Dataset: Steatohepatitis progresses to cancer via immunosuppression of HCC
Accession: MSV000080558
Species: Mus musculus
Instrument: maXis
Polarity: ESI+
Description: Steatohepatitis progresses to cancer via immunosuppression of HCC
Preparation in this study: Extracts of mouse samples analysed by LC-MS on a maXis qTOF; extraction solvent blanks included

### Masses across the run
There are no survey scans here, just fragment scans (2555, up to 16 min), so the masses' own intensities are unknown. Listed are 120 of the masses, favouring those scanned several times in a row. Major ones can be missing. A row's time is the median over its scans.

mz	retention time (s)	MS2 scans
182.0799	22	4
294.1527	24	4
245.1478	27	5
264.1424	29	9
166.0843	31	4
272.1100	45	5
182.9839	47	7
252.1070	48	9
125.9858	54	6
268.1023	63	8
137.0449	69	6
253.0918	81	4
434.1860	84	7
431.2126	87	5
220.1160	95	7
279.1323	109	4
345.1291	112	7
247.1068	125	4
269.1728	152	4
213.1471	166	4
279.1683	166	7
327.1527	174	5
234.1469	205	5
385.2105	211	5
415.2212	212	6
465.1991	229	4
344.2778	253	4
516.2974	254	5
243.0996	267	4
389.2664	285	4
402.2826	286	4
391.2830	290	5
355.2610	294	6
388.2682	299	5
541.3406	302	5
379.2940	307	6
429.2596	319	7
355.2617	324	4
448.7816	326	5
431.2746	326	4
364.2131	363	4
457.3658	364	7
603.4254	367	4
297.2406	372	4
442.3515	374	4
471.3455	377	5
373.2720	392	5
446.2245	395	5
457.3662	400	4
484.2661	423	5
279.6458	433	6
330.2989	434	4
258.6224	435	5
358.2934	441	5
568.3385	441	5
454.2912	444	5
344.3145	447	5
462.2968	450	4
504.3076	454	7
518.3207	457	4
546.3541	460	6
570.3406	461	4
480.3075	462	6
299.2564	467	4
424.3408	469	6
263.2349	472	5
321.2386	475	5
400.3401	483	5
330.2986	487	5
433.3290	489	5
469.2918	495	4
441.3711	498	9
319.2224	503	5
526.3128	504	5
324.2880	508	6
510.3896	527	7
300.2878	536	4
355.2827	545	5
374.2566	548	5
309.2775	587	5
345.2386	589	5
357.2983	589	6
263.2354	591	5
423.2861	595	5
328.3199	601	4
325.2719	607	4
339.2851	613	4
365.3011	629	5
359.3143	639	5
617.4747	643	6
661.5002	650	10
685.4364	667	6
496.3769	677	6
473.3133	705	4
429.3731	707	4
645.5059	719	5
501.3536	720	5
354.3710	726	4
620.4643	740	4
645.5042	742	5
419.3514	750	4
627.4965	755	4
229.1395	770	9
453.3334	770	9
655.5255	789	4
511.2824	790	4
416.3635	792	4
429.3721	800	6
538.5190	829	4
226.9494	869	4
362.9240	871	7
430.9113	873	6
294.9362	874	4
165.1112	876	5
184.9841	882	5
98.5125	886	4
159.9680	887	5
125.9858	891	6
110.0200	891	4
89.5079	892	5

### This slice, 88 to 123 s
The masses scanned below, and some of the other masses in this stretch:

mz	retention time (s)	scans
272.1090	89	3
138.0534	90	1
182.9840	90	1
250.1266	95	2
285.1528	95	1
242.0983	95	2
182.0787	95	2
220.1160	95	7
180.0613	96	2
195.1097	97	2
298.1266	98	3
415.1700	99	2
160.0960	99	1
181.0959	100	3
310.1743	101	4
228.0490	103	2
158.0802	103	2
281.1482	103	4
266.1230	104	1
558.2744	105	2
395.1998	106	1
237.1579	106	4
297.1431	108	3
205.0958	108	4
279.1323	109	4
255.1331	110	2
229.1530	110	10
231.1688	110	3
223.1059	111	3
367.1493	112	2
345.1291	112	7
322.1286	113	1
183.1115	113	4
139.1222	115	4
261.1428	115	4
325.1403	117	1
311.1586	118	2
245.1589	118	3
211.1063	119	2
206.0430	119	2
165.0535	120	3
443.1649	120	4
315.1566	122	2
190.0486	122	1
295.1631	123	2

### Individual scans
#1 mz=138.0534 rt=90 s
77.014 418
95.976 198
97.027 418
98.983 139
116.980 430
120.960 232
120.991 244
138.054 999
Ion formula probably C7H8NO2+. This scan alone may not settle the call.

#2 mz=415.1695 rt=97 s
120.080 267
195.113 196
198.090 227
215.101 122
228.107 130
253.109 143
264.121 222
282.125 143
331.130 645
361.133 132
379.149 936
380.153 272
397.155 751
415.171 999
Ion C18H27N2O9+, likely [M+H]+ of C18H26N2O9; structure open. This scan alone may not settle the call. Estimated probability 0.74.
Peak assignments: 120.080 C8H10N+; 195.113 C10H15N2O2+; 198.090 C13H12NO+; 215.101 C9H15N2O4+; 228.107 C7H18NO7+; 264.121 C14H18NO4+; 379.149 C18H23N2O7+ loss of 2 H2O; 397.155 C18H25N2O8+ loss of H2O; 415.171 C18H27N2O9+ precursor

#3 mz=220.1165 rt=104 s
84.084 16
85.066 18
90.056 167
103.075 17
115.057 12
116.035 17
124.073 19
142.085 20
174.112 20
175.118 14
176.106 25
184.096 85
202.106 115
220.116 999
C9H17NO5, [M+H]+: pantothenic acid or an isomer (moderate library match). CC(C)(CO)C(O)C(=O)NCCC(=O)O.
Peak assignments: 85.066 C5H9O+; 90.056 C3H8NO2+; 103.075 C5H11O2+; 116.035 C4H6NO3+; 142.085 C7H12NO2+ loss of C2H6O3; 174.112 C8H16NO3+ loss of CH2O2; 184.096 C9H14NO3+ loss of 2 H2O; 202.106 C9H16NO4+ loss of H2O; 220.116 C9H18NO5+ precursor

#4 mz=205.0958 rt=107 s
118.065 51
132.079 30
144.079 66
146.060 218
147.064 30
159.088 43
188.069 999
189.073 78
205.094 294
Neutral formula C11H12N2O2 ([M+H]+); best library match Tryptophan, SMILES NC(Cc1c[nH]c2ccccc12)C(=O)O. The isomer O=C(O)CNCc1c[nH]c2ccccc12 fits about as well.
Peak assignments: 118.065 C8H8N+ loss of C3H5NO2; 132.079 C9H10N+ loss of C2H3NO2; 144.079 C10H10N+ loss of CH3NO2; 146.060 C9H8NO+ loss of C2H5NO; 188.069 C11H10NO2+ loss of NH3; 205.094 C11H13N2O2+ precursor

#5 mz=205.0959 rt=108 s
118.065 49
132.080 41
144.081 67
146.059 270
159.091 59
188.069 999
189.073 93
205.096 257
Level 2: Tryptophan | C11H12N2O2 | [M+H]+ | NC(Cc1c[nH]c2ccccc12)C(=O)O Ambiguous: O=C(O)CNCc1c[nH]c2ccccc12 fits too.
Peak assignments: 118.065 C8H8N+ loss of C3H5NO2; 132.080 C9H10N+ loss of C2H3NO2; 144.081 C10H10N+ loss of CH3NO2; 146.059 C9H8NO+ loss of C2H5NO; 159.091 C10H11N2+ loss of CH2O2; 188.069 C11H10NO2+ loss of NH3; 205.096 C11H13N2O2+ precursor

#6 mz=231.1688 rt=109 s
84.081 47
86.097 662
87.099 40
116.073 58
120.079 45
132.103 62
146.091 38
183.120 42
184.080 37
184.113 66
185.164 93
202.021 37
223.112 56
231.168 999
Ion C11H23N2O3+, likely [M+H]+ of C11H22N2O3; structure open. Estimated probability 0.91.
Peak assignments: 84.081 C5H10N+; 86.097 C5H12N+; 120.079 C8H10N+; 185.164 C10H21N2O+ loss of CH2O2; 231.168 C11H23N2O3+ precursor

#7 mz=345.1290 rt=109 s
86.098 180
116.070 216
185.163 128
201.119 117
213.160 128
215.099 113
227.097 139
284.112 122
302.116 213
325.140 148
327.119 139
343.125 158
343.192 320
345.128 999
Ion formula probably C14H21N2O8+. The call may need more than this one scan.

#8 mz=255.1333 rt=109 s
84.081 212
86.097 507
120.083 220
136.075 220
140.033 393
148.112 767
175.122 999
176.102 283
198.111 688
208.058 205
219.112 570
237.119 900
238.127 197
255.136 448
Likely pyrraline, NC(CCCCn1c(C=O)ccc1CO)C(=O)O or a close isomer (C12H18N2O4, [M+H]+). Estimated probability 0.75.
Chance of each structure for C12H18N2O4 [M+H]+: pyrraline, NC(CCCCn1c(C=O)ccc1CO)C(=O)O: 43%; something else: 57%
Peak assignments: 84.081 C5H10N+; 86.097 C5H12N+; 136.075 C8H10NO+; 140.033 C6H6NO3+; 148.112 C10H14N+; 175.122 C11H15N2+ loss of CH4O4; 198.111 C10H16NO3+ loss of C2H3NO; 219.112 C12H15N2O2+ loss of 2 H2O

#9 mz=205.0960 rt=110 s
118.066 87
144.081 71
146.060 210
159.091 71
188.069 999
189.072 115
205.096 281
C11H12N2O2, seen as [M+H]+. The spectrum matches Tryptophan, NC(Cc1c[nH]c2ccccc12)C(=O)O (MSI level 2). Alternative with the same formula: O=C(O)CNCc1c[nH]c2ccccc12.
Peak assignments: 118.066 C8H8N+ loss of C3H5NO2; 144.081 C10H10N+ loss of CH3NO2; 146.060 C9H8NO+ loss of C2H5NO; 159.091 C10H11N2+ loss of CH2O2; 188.069 C11H10NO2+ loss of NH3; 205.096 C11H13N2O2+ precursor

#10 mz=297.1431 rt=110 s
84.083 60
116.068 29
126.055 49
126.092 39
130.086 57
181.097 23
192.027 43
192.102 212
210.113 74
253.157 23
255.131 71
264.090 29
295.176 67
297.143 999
Ion C14H21N2O5+, likely [M+H]+ of C14H20N2O5; structure open. This scan alone may not settle the call. Estimated probability 0.92.
Chance of each structure for C14H20N2O5 [M+H]+: CC(=O)NC(CCCCn1cc(O)c(=O)cc1C)C(=O)O (in silico): 7%; CC(=O)NC(CCCCn1ccc(=O)c(O)c1C)C(=O)O (in silico): 5%; CC(=O)NC(CCCCNCC(=O)c1ccco1)C(=O)O (in silico): 4%; something else: 84%
Peak assignments: 126.055 C6H8NO2+; 130.086 C6H12NO2+; 181.097 C9H13N2O2+; 192.102 C11H14NO2+; 210.113 C11H16NO3+ loss of C3H5NO2; 255.131 C12H19N2O4+ loss of C2H2O; 297.143 C14H21N2O5+ precursor

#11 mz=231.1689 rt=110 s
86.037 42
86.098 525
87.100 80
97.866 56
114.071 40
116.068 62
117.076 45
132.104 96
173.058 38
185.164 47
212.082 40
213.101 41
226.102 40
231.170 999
Ion C11H23N2O3+, likely [M+H]+ of C11H22N2O3; structure open.

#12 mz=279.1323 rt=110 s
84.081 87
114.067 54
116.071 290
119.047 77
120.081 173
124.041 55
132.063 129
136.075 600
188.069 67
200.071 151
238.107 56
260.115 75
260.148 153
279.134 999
Tentatively tyrosyl-proline, NC(Cc1ccc(O)cc1)C(=O)N1CCCC1C(=O)O or a related isomer (C14H18N2O4, [M+H]+). Estimated probability 0.58.
Chance of each structure for C14H18N2O4 [M+H]+: tyrosyl-proline, NC(Cc1ccc(O)cc1)C(=O)N1CCCC1C(=O)O: 15%; something else: 85%
Peak assignments: 84.081 C5H10N+; 116.071 C5H10NO2+; 120.081 C8H10N+; 136.075 C8H10NO+; 188.069 C11H10NO2+ loss of C3H9NO2; 238.107 C12H16NO4+ loss of C2H3N; 279.134 C14H19N2O4+ precursor

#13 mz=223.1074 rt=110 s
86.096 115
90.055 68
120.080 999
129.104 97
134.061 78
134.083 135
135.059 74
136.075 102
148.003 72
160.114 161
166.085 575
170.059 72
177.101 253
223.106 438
Tentatively Glycyl-phenylalanine, NCC(=O)NC(Cc1ccccc1)C(=O)O or a related isomer (C11H14N2O3, [M+H]+). Estimated probability 0.58.
Peak assignments: 86.096 C5H12N+; 90.055 C3H8NO2+; 120.080 C8H10N+; 136.075 C8H10NO+ loss of C3H5NO2; 166.085 C9H12NO2+ loss of C2H3NO; 170.059 C11H8NO+ loss of 2 H2O + NH3; 177.101 C10H13N2O+ loss of CH2O2; 223.106 C11H15N2O3+ precursor

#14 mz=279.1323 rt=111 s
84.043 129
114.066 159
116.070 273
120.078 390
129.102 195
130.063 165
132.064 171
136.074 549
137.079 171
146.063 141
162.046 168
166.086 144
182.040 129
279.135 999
Ion formula C14H19N2O4+; adduct and structure open. This scan alone may not settle the call.

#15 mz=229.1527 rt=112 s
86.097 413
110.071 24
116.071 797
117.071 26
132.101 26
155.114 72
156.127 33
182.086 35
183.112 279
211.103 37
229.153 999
Ion C11H21N2O3+, likely [M+H]+ of C11H20N2O3; structure open. Estimated probability 0.93. Likely class: Carboxylic acids and derivatives.
Chance of each structure for C11H20N2O3 [M+H]+: H-Ile-Pro-OH, CCC(C)C(N)C(=O)N1CCCC1C(=O)O: 19%; Leucylproline, CC(C)CC(N)C(=O)N1CCCC1C(=O)O: 10%; something else: 71%
Peak assignments: 86.097 C5H12N+; 116.071 C5H10NO2+; 183.112 C9H15N2O2+ loss of C2H6O; 229.153 C11H21N2O3+ precursor

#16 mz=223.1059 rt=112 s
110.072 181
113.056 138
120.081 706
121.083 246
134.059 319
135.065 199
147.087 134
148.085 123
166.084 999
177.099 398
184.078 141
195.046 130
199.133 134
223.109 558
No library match. No confident formula. Mass differences fit CH2O2 to 177.099.

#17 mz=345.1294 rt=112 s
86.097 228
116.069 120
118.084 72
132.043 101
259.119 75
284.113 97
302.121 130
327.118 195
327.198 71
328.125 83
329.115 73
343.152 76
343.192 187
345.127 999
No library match. No confident formula. Mass differences fit H2O to 327.118. Small ions: 118.084 C5H12NO2+, 116.069 C5H10NO2+, 86.097 C5H12N+. Often a marker: 86.097 (leucine or isoleucine immonium); isomers are possible.

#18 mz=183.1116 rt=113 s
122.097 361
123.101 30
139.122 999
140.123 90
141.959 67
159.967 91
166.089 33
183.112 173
Ion C9H15N2O2+, likely [M+H]+ of C9H14N2O2; structure open. Estimated probability 0.90.
Chance of each structure for C9H14N2O2 [M+H]+: AR-R17779, O=C1NCC2(CN3CCC2CC3)O1: 24%; something else: 76%
Peak assignments: 122.097 C8H12N+ loss of CH3NO2; 139.122 C8H15N2+ loss of CO2; 183.112 C9H15N2O2+ precursor

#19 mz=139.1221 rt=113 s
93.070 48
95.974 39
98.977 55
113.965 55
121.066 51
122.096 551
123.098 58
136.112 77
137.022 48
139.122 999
Ion C8H15N2+, likely [M+H]+ of C8H14N2; structure open. Estimated probability 0.90.
Peak assignments: 93.070 C7H9+ loss of CH6N2; 122.096 C8H12N+ loss of NH3; 139.122 C8H15N2+ precursor

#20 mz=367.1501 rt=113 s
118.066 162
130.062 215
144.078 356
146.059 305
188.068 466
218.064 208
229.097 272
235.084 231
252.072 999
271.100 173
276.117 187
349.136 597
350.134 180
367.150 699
Ion C17H23N2O7+, likely [M+H]+ of C17H22N2O7; structure open. This scan alone may not settle the call. Estimated probability 0.75.
Chance of each structure for C17H22N2O7 [M+H]+: 1-beta-D-Glucopyranosyl-L-tryptophan, NC(Cc1cn(C2OC(CO)C(O)C(O)C2O)c2ccccc12)C(=O)O: 30%; something else: 70%
Peak assignments: 146.059 C9H8NO+; 188.068 C11H10NO2+; 218.064 C8H12NO6+; 229.097 C13H13N2O2+; 235.084 C15H11N2O+; 349.136 C17H21N2O6+ loss of H2O; 367.150 C17H23N2O7+ precursor

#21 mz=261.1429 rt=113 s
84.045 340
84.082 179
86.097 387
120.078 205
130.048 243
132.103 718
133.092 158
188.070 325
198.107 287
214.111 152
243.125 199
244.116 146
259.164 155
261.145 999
Ion formula probably C11H21N2O5+. This scan alone may not settle the call.

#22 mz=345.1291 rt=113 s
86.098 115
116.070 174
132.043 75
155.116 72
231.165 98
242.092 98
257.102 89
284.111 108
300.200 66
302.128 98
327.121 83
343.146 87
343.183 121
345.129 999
Ion formula probably C14H21N2O8+. The call may need more than this one scan.

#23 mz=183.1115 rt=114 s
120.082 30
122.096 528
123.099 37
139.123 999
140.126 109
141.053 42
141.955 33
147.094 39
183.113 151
Ion C9H15N2O2+, likely [M+H]+ of C9H14N2O2; structure open. Estimated probability 0.89.
Chance of each structure for C9H14N2O2 [M+H]+: AR-R17779, O=C1NCC2(CN3CCC2CC3)O1: 24%; something else: 76%
Peak assignments: 122.096 C8H12N+ loss of CH3NO2; 139.123 C8H15N2+ loss of CO2; 183.113 C9H15N2O2+ precursor

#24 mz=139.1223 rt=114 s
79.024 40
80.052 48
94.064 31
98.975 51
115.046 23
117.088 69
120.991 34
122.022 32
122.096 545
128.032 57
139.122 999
Ion C8H15N2+, likely [M+H]+ of C8H14N2; structure open. This scan alone may not settle the call. Estimated probability 0.84.
Peak assignments: 94.064 C6H8N+ loss of C2H7N; 122.096 C8H12N+ loss of NH3; 139.122 C8H15N2+ precursor

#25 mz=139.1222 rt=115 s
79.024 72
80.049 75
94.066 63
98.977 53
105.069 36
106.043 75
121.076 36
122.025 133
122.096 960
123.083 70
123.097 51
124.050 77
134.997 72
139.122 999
Ion C8H15N2+, likely [M+H]+ of C8H14N2; structure open. This scan alone may not settle the call. Estimated probability 0.83.
Peak assignments: 80.049 C5H6N+ loss of C3H9N; 94.066 C6H8N+ loss of C2H7N; 122.096 C8H12N+ loss of NH3; 139.122 C8H15N2+ precursor

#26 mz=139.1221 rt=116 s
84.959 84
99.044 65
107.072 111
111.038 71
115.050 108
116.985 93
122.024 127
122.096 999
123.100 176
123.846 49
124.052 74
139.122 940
Ion formula C8H15N2+; adduct and structure open. May be an in-source fragment. Estimated probability 0.91.
Peak assignments: 122.096 C8H12N+ loss of NH3; 139.122 C8H15N2+ precursor

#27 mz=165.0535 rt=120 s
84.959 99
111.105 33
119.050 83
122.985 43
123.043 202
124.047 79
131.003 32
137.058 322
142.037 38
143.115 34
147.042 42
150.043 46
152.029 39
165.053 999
Ion formula C9H9O3+; adduct and structure open. Estimated probability 0.97.
Peak assignments: 119.050 C8H7O+ loss of CH2O2; 123.043 C7H7O2+ loss of C2H2O; 137.058 C8H9O2+ loss of CO; 147.042 C9H7O2+ loss of H2O; 165.053 C9H9O3+ precursor

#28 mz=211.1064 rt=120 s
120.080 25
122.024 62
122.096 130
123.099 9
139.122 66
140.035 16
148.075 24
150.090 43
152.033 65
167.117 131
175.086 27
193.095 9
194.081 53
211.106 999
Ion formula C10H15N2O3+; adduct and structure open. Estimated probability 1.00.
Peak assignments: 120.080 C8H10N+ loss of C2H5NO3; 122.024 C6H4NO2+ loss of C4H11NO; 122.096 C8H12N+ loss of C2H3NO3; 139.122 C8H15N2+ loss of C2O3; 140.035 C6H6NO3+ loss of C4H9N; 148.075 C9H10NO+ loss of CH5NO2; 150.090 C9H12NO+ loss of CH3NO2; 152.033 C7H6NO3+ loss of C3H9N; 167.117 C9H15N2O+ loss of CO2; 175.086 C10H11N2O+ loss of 2 H2O; 193.095 C10H13N2O2+ loss of H2O; 194.081 C10H12NO3+ loss of NH3; 211.106 C10H15N2O3+ precursor

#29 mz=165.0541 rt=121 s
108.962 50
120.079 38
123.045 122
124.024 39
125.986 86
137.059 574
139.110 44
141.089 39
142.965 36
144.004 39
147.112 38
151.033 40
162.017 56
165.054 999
Ion formula C9H9O3+; adduct and structure open. Estimated probability 0.97.
Peak assignments: 123.045 C7H7O2+ loss of C2H2O; 137.059 C8H9O2+ loss of CO; 165.054 C9H9O3+ precursor

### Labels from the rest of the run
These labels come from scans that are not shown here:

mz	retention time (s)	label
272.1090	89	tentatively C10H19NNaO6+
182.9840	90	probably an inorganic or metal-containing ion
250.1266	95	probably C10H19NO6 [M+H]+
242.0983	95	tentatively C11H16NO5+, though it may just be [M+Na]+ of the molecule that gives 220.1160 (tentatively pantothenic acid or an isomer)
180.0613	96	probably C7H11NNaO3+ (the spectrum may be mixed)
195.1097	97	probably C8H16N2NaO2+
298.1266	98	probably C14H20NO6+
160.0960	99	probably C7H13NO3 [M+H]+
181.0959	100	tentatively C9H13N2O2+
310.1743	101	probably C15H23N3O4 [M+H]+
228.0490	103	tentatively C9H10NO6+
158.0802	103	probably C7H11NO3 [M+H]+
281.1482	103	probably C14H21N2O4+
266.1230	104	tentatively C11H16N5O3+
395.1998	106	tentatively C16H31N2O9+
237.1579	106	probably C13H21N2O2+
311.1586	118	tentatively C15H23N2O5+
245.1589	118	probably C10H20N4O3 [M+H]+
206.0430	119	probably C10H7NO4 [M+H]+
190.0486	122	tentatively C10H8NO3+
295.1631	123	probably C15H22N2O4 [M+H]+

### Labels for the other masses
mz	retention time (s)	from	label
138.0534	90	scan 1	tentatively C7H8NO2+
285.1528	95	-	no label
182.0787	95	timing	probably [M+Na]+ of the molecule that gives 160.0960 (C7H13NO3)
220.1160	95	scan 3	tentatively pantothenic acid or an isomer, C9H17NO5 [M+H]+
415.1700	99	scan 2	probably C18H26N2O9 [M+H]+
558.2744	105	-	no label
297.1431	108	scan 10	probably C14H20N2O5 [M+H]+
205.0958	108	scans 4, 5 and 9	putatively Tryptophan or an isomer, C11H12N2O2 [M+H]+
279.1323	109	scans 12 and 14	tentatively tyrosyl-proline or an isomer, C14H18N2O4 [M+H]+
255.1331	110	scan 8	likely pyrraline or an isomer, C12H18N2O4 [M+H]+
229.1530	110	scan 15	probably C11H20N2O3 [M+H]+
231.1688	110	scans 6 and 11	probably C11H22N2O3 [M+H]+
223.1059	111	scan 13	tentatively Glycyl-phenylalanine or an isomer, C11H14N2O3 [M+H]+
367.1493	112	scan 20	probably C17H22N2O7 [M+H]+
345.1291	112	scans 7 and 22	tentatively C14H21N2O8+
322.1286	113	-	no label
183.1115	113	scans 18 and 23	probably C9H14N2O2 [M+H]+
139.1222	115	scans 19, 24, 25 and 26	probably C8H14N2 [M+H]+
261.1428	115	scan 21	tentatively C11H21N2O5+
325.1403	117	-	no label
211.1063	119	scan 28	C10H15N2O3+
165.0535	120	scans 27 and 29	C9H9O3+
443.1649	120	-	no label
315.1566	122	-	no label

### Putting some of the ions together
- At 99 s, 2 masses probably come from one molecule, C7H13NO3: 160.0960 [M+H]+ and 182.0787 [M+Na]+.